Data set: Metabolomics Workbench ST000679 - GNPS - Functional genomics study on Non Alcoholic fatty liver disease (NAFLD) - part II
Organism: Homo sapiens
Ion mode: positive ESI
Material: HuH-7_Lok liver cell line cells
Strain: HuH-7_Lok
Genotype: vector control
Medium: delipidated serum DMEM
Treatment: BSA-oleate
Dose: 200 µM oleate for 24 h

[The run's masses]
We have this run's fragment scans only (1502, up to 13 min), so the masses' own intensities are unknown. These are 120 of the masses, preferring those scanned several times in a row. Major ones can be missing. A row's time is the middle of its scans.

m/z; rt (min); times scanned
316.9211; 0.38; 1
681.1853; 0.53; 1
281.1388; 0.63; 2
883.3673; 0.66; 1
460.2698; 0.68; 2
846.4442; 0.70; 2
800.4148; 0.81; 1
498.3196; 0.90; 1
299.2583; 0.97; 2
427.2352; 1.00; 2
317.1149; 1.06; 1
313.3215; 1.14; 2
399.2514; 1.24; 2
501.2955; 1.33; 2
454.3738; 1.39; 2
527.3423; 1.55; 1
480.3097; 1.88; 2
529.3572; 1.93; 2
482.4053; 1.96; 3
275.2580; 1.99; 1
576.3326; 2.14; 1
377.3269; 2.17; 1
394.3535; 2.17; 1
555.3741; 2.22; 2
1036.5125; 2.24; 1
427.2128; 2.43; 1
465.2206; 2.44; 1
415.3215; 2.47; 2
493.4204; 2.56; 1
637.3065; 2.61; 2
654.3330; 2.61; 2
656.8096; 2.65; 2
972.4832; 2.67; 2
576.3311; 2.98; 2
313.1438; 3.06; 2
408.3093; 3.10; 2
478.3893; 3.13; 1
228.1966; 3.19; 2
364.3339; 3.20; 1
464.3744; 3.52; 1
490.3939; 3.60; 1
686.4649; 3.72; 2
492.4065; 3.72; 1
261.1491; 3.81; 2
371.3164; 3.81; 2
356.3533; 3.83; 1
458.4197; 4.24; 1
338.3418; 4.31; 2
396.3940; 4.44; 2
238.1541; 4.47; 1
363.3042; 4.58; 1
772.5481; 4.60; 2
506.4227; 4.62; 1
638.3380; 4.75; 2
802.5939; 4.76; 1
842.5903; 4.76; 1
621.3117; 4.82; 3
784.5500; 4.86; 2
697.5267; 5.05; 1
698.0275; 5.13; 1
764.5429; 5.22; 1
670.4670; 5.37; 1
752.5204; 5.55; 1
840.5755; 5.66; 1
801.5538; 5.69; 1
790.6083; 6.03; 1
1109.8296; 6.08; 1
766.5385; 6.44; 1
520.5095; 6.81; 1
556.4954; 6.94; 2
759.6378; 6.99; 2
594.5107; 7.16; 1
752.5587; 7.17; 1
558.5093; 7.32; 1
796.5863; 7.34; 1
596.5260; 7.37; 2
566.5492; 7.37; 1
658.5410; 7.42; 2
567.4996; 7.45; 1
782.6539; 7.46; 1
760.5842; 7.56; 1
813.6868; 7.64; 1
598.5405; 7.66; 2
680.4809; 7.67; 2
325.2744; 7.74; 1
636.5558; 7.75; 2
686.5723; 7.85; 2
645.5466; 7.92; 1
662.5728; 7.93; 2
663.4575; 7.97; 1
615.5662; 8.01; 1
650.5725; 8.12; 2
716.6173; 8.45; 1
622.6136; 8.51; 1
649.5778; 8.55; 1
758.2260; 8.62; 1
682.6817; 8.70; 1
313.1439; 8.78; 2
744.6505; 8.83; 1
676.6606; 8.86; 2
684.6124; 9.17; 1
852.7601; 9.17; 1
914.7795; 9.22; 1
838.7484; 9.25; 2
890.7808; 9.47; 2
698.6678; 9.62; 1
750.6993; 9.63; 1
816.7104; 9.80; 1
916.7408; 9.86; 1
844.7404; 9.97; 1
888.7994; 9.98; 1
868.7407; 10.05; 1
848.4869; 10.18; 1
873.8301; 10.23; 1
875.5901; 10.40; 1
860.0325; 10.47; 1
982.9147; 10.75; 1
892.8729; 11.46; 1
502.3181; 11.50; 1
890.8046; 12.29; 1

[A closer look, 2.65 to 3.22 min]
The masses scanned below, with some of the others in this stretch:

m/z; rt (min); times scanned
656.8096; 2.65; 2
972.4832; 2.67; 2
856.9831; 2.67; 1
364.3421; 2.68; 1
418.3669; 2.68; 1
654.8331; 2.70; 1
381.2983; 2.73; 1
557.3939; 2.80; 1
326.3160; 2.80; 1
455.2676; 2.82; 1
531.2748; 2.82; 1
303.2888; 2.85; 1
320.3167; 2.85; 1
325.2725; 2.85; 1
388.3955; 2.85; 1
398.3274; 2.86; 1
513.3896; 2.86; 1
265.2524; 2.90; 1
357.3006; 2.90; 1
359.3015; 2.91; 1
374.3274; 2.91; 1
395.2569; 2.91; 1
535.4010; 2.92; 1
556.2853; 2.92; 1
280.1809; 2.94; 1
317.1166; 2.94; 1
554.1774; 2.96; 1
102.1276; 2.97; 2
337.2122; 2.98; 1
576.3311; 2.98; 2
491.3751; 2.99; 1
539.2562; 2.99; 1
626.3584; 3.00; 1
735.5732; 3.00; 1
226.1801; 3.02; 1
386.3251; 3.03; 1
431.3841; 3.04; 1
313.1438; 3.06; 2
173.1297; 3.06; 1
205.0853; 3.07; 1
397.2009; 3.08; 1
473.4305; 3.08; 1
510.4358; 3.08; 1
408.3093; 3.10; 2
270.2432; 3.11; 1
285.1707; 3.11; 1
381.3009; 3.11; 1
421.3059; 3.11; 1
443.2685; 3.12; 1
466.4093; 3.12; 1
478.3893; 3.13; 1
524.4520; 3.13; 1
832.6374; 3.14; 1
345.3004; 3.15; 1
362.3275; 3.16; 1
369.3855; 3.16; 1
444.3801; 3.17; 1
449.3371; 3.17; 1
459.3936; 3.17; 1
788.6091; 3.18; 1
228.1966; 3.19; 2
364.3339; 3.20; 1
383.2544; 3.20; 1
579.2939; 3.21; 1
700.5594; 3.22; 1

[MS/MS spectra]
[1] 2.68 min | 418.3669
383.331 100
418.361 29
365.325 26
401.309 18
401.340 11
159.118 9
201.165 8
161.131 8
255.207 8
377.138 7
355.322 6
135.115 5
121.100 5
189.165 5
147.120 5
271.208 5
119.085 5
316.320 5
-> Precursor loses NH3 to 401.340. Tentative formulas, best first: C27H48NO2+ 0.59. Under C27H48NO2+: fragment formulas: 401.340 C27H45O2+, 383.331 C27H43O+, 316.320 C19H42NO2+, 201.165 C15H21+, 119.085 C9H11+. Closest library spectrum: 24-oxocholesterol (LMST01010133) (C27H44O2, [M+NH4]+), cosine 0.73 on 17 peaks; too weak to name it.

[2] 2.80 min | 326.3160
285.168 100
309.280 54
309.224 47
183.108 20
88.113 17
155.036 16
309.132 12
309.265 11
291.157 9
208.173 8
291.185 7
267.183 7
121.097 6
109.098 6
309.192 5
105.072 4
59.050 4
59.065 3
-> Small ions: 121.097 C4H13N2O2+, 88.113 C5H14N+.

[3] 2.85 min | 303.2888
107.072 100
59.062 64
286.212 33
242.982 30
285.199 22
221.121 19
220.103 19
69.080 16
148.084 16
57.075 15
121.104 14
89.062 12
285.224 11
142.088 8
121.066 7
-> Ion formula probably C18H39O3+. This ion alone may not settle the call.

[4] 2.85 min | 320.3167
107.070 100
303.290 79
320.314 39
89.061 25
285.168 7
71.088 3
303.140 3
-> Tentatively 2-(2-tetradecoxyethoxy)ethanol, CCCCCCCCCCCCCCOCCOCCO or a related isomer (C18H38O3, [M+NH4]+).
Peak assignments: 107.070 = C4H11O3+; 303.290 = C18H39O3+ (NH3 lost); 320.314 = C18H42NO3+ (precursor)

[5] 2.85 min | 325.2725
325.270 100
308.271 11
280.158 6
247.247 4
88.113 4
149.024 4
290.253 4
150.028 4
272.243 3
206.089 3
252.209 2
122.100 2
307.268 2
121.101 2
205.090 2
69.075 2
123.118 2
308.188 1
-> Comes out with scan 4, and the two masses fit one molecule, C18H38O3, as [M+NH4]+ there and [M+Na]+ here. That would make the ion C18H38NaO3+.

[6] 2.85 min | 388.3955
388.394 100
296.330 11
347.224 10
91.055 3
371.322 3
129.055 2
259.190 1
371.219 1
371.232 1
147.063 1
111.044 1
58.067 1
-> N-Benzyldimethylstearyl ammonium, CCCCCCCCCCCCCCCCCC[N+](C)(C)Cc1ccccc1 or a close isomer (C27H50N, [M]+).

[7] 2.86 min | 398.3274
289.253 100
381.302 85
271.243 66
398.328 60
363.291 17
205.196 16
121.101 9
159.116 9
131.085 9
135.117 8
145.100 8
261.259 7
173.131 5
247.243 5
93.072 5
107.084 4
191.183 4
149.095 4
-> Ion formula C23H44NO4+; adduct and structure open. Class: Glycerolipids.
Peak assignments: 121.101 = C9H13+; 131.085 = C10H11+; 135.117 = C10H15+; 159.116 = C12H15+; 173.131 = C13H17+; 205.196 = C15H25+; 247.243 = C18H31+; 261.259 = C19H33+; 271.243 = C20H31+; 289.253 = C20H33O+; 363.291 = C23H39O3+ (H2O + NH3 lost); 381.302 = C23H41O4+ (NH3 lost); 398.328 = C23H44NO4+ (precursor)

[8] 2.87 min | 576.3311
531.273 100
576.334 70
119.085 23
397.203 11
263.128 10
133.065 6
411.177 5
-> Precursor loses C2H7N to 531.273. Small ions: 119.085 C9H11+.

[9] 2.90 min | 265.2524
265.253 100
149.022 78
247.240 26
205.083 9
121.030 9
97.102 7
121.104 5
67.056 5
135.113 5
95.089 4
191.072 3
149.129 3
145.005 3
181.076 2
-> Ion formula probably C18H33O+. Possibly formed in the source.

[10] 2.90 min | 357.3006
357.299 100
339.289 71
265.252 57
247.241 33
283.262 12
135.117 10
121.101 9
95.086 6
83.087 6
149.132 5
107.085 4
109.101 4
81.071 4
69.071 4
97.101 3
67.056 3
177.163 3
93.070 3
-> C21H40O4, seen as [M+H]+: MG 18:1. (monoacylglycerol).
Peak assignments: 93.070 = C7H9+; 95.086 = C7H11+; 97.101 = C7H13+; 107.085 = C8H11+; 109.101 = C8H13+; 121.101 = C9H13+; 135.117 = C10H15+; 149.132 = C11H17+; 177.163 = C13H21+; 247.241 = C18H31+; 265.252 = C18H33O+ (C3H8O3 lost); 283.262 = C18H35O2+ (C3H6O2 lost); 339.289 = C21H39O3+ (H2O lost); 357.299 = C21H41O4+ (precursor)

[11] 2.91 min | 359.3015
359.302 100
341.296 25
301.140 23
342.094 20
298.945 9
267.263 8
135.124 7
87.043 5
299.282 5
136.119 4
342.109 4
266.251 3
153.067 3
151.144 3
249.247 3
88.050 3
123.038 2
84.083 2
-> Small ions: 87.043 C4H7O2+.

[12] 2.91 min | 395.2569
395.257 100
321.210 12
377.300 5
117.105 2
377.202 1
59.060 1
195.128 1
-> Comes out with scan 10, and together they fit one molecule, C21H40O4, as [M+H]+ there and [M+K]+ here. The ion is then C21H40KO4+.

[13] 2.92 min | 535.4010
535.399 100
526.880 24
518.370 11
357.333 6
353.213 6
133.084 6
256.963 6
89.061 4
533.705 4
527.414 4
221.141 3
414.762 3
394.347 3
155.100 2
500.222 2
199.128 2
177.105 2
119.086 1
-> Small ions: 119.086 C9H11+, 89.061 C4H9O2+. Commonly read as 89.061 (polyethylene glycol unit), though other structures fit.

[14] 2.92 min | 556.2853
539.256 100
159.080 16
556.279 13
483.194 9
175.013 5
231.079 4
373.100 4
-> Precursor loses NH3 to 539.256. Tentative formulas, best first: C24H43N3NaO10+ 0.23; C30H42N3O5S+ 0.13.

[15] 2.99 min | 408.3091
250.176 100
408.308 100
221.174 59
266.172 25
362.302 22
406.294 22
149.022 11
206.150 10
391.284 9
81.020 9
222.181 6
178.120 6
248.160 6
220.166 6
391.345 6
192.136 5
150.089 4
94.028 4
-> Precursor loses CH2O2 to 362.302. Tentative formulas, best first: C22H43NNaO4+ 0.11.

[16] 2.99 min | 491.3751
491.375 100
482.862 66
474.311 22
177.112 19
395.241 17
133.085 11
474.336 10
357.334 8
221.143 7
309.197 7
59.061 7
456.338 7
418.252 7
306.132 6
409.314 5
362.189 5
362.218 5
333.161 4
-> Precursor loses H2O + NH3 to 456.338. Small ions: 59.061 C2H7N2+.

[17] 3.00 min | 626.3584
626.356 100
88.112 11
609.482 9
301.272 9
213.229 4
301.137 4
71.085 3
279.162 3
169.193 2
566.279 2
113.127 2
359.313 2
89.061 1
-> Small ions: 88.112 C5H14N+, 71.085 C5H11+.

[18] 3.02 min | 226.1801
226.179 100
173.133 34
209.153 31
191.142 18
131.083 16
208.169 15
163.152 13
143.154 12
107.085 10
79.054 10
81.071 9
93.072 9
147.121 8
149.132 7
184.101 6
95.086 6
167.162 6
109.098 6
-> Ion formula C13H24NO2+; adduct and structure open.
Peak assignments: 79.054 = C6H7+; 95.086 = C7H11+; 107.085 = C8H11+; 149.132 = C11H17+ (C2H7NO2 lost); 173.133 = C13H17+ (2 H2O + NH3 lost); 191.142 = C13H19O+ (H2O + NH3 lost); 208.169 = C13H22NO+ (H2O lost); 209.153 = C13H21O2+ (NH3 lost); 226.179 = C13H24NO2+ (precursor)

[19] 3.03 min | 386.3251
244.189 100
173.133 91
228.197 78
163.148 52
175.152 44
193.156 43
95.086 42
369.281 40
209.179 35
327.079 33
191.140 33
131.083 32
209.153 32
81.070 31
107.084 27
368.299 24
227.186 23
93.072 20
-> Small ions: 173.133 C13H17+, 163.148 C12H19+, 95.086 C7H11+, 81.070 C6H9+.

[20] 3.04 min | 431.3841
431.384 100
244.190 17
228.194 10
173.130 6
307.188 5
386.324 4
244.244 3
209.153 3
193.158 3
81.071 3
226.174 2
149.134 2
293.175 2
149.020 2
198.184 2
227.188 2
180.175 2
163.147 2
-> Precursor loses C2H7N to 386.324. Small ions: 163.147 C12H19+.

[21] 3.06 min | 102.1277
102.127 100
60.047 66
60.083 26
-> Ion formula probably C6H16N+.

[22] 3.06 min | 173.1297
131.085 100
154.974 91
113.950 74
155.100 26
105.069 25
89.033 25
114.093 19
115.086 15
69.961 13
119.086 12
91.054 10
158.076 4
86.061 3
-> Small ions: 115.086 C5H11N2O+.

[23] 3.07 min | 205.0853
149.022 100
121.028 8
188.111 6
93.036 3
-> Precursor loses C4H8 to 149.022. Tentative formulas, best first: C12H13O3+ 0.79. Under C12H13O3+: peaks explained: 149.022 C8H5O3+, 121.028 C7H5O2+. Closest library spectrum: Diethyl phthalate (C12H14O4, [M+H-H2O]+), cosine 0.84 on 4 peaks; too weak to name it.

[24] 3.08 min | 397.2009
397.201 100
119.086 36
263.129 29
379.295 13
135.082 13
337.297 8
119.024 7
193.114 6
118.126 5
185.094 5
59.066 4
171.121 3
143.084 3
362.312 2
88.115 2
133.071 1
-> Ion formula probably C24H29O5+. This spectrum alone may not be enough to confirm it.
Peak assignments: 119.086 = C9H11+; 143.084 = C11H11+; 263.129 = C15H19O4+; 397.201 = C24H29O5+ (precursor)

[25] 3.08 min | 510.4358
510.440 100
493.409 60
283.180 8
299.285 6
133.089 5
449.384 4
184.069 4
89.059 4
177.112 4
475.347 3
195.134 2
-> Precursor loses NH3 to 493.409. Small ions: 89.059 C4H9O2+.

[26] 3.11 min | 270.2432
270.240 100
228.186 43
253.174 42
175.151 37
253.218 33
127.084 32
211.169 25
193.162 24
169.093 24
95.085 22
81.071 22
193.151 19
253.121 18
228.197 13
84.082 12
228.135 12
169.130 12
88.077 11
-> Ion formula C16H32NO2+; adduct and structure open.

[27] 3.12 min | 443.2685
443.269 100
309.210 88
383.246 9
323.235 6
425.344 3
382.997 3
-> Precursor loses C2H4O2 to 383.246. Tentative formulas, best first: C29H35N2O2+ 0.15.

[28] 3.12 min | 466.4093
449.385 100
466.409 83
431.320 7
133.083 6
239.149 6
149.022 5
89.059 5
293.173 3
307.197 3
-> Tentatively CCCCCCCCCCCCCCCOCCOCCOCCOCCOCCO or a related isomer (C25H52O6, [M+NH4]+). Class: Organooxygen compounds.
Peak assignments: 239.149 = C10H23O6+; 449.385 = C25H53O6+ (NH3 lost); 466.409 = C25H56NO6+ (precursor)

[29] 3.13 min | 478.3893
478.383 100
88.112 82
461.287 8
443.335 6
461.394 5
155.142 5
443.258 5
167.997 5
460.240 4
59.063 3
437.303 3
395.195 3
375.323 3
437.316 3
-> Small ions: 88.112 C5H14N+. Tentative formulas, best first: C29H52NO4+ 0.30.

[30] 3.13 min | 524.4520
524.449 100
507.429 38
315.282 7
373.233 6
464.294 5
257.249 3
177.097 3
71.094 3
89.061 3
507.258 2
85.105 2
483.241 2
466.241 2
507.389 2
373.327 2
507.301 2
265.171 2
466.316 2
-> Tentative formulas, best first: C32H59N3NaO+ 0.77. If right, neutral C32H59N3O, [M+Na]+.

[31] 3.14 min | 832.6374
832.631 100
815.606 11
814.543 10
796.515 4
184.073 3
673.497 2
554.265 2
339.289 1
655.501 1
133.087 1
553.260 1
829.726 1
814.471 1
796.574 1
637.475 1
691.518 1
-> Precursor loses NH3 to 815.606. Small ions: 133.087 C6H13O3+.

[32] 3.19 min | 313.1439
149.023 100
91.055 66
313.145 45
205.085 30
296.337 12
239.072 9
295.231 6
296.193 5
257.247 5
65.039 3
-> [M+H]+ of C19H20O4; probably Benzyl butyl phthalate, CCCCOC(=O)c1ccccc1C(=O)OCc1ccccc1 or a near isomer. Class: Benzene and substituted derivatives.
Ranked candidates for C19H20O4 [M+H]+: Benzyl butyl phthalate, CCCCOC(=O)c1ccccc1C(=O)OCc1ccccc1, p=0.44; other, p=0.56
Peak assignments: 91.055 = C7H7+; 149.023 = C8H5O3+; 205.085 = C12H13O3+; 239.072 = C15H11O3+ (C4H10O lost); 313.145 = C19H21O4+ (precursor)

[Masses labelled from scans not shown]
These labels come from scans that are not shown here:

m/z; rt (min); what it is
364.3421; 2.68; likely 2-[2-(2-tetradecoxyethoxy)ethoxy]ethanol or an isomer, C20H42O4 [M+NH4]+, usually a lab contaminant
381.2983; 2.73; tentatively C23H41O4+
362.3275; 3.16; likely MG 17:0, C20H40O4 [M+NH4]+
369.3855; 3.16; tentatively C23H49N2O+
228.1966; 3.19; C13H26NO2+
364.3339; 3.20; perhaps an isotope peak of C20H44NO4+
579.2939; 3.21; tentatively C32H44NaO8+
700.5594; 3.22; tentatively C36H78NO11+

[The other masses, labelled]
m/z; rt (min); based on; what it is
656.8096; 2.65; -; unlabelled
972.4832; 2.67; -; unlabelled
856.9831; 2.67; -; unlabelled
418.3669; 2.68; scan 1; unlabelled
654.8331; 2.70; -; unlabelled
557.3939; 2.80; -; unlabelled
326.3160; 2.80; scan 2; unlabelled
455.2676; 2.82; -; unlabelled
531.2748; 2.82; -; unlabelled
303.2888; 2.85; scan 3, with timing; probably [M+H]+ of the molecule that gives 320.3167 (tentatively 2-(2-tetradecoxyethoxy)ethanol or an isomer), usually a lab contaminant
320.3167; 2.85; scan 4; tentatively 2-(2-tetradecoxyethoxy)ethanol or an isomer, C18H38O3 [M+NH4]+, usually a lab contaminant
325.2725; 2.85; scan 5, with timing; probably [M+Na]+ of the molecule that gives 320.3167 (tentatively 2-(2-tetradecoxyethoxy)ethanol or an isomer), usually a lab contaminant
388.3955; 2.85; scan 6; likely N-Benzyldimethylstearyl ammonium or an isomer, C27H50N [M]+, usually a lab contaminant
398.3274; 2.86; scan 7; C23H44NO4+
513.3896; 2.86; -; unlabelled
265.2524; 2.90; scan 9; tentatively C18H33O+
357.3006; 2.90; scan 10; putatively MG 18:1, C21H40O4 [M+H]+
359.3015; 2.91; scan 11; unlabelled
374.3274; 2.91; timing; probably [M+NH4]+ of the molecule that gives 357.3006 (putatively MG 18:1)
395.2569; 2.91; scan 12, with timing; probably [M+K]+ of the molecule that gives 357.3006 (putatively MG 18:1)
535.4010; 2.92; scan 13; unlabelled
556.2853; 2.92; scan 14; unlabelled
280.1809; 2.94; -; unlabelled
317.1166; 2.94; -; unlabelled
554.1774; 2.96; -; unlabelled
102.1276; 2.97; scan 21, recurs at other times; tentatively C6H16N+ (perhaps background, or a peak's tail)
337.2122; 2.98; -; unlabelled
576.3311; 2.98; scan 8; unlabelled
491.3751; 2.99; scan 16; unlabelled
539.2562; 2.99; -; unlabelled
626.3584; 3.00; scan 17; unlabelled
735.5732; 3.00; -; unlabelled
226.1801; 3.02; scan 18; C13H24NO2+
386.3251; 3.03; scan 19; unlabelled
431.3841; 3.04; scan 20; unlabelled
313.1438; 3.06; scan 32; likely Benzyl butyl phthalate or an isomer, C19H20O4 [M+H]+, usually a lab contaminant
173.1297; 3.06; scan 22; unlabelled
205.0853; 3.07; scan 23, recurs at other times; unlabelled (perhaps background, or a peak's tail)
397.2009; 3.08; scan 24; tentatively C24H29O5+
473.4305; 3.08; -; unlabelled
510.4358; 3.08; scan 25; unlabelled
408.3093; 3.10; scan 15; unlabelled
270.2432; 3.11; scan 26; probably C16H32NO2+
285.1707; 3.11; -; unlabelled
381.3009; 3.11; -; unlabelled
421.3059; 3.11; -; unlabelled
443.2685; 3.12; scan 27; unlabelled
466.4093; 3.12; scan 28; tentatively CCCCCCCCCCCCCCCOCCOCCOCCOCCOCCO or an isomer, C25H52O6 [M+NH4]+, usually a lab contaminant
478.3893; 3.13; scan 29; unlabelled
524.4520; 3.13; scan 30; unlabelled
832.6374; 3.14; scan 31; unlabelled
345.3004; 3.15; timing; probably [M+H]+ of the molecule that gives 362.3275 (likely MG 17:0)
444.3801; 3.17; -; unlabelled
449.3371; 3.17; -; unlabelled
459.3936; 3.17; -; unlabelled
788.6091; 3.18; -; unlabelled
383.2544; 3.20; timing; probably [M+K]+ of the molecule that gives 362.3275 (likely MG 17:0)

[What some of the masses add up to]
- At 2.85 min, 3 masses probably come from one molecule, tentatively 2-(2-tetradecoxyethoxy)ethanol or an isomer (C18H38O3), usually a lab contaminant: 320.3167 [M+NH4]+, 303.2888 [M+H]+ and 325.2725 [M+Na]+.
- At 2.90 min, 3 masses probably come from one molecule, putatively MG 18:1 (C21H40O4): 357.3006 [M+H]+, 374.3274 [M+NH4]+ and 395.2569 [M+K]+.
- At 3.16 min, 3 masses probably come from one molecule, likely MG 17:0 (C20H40O4): 362.3275 [M+NH4]+, 345.3004 [M+H]+ and 383.2544 [M+K]+.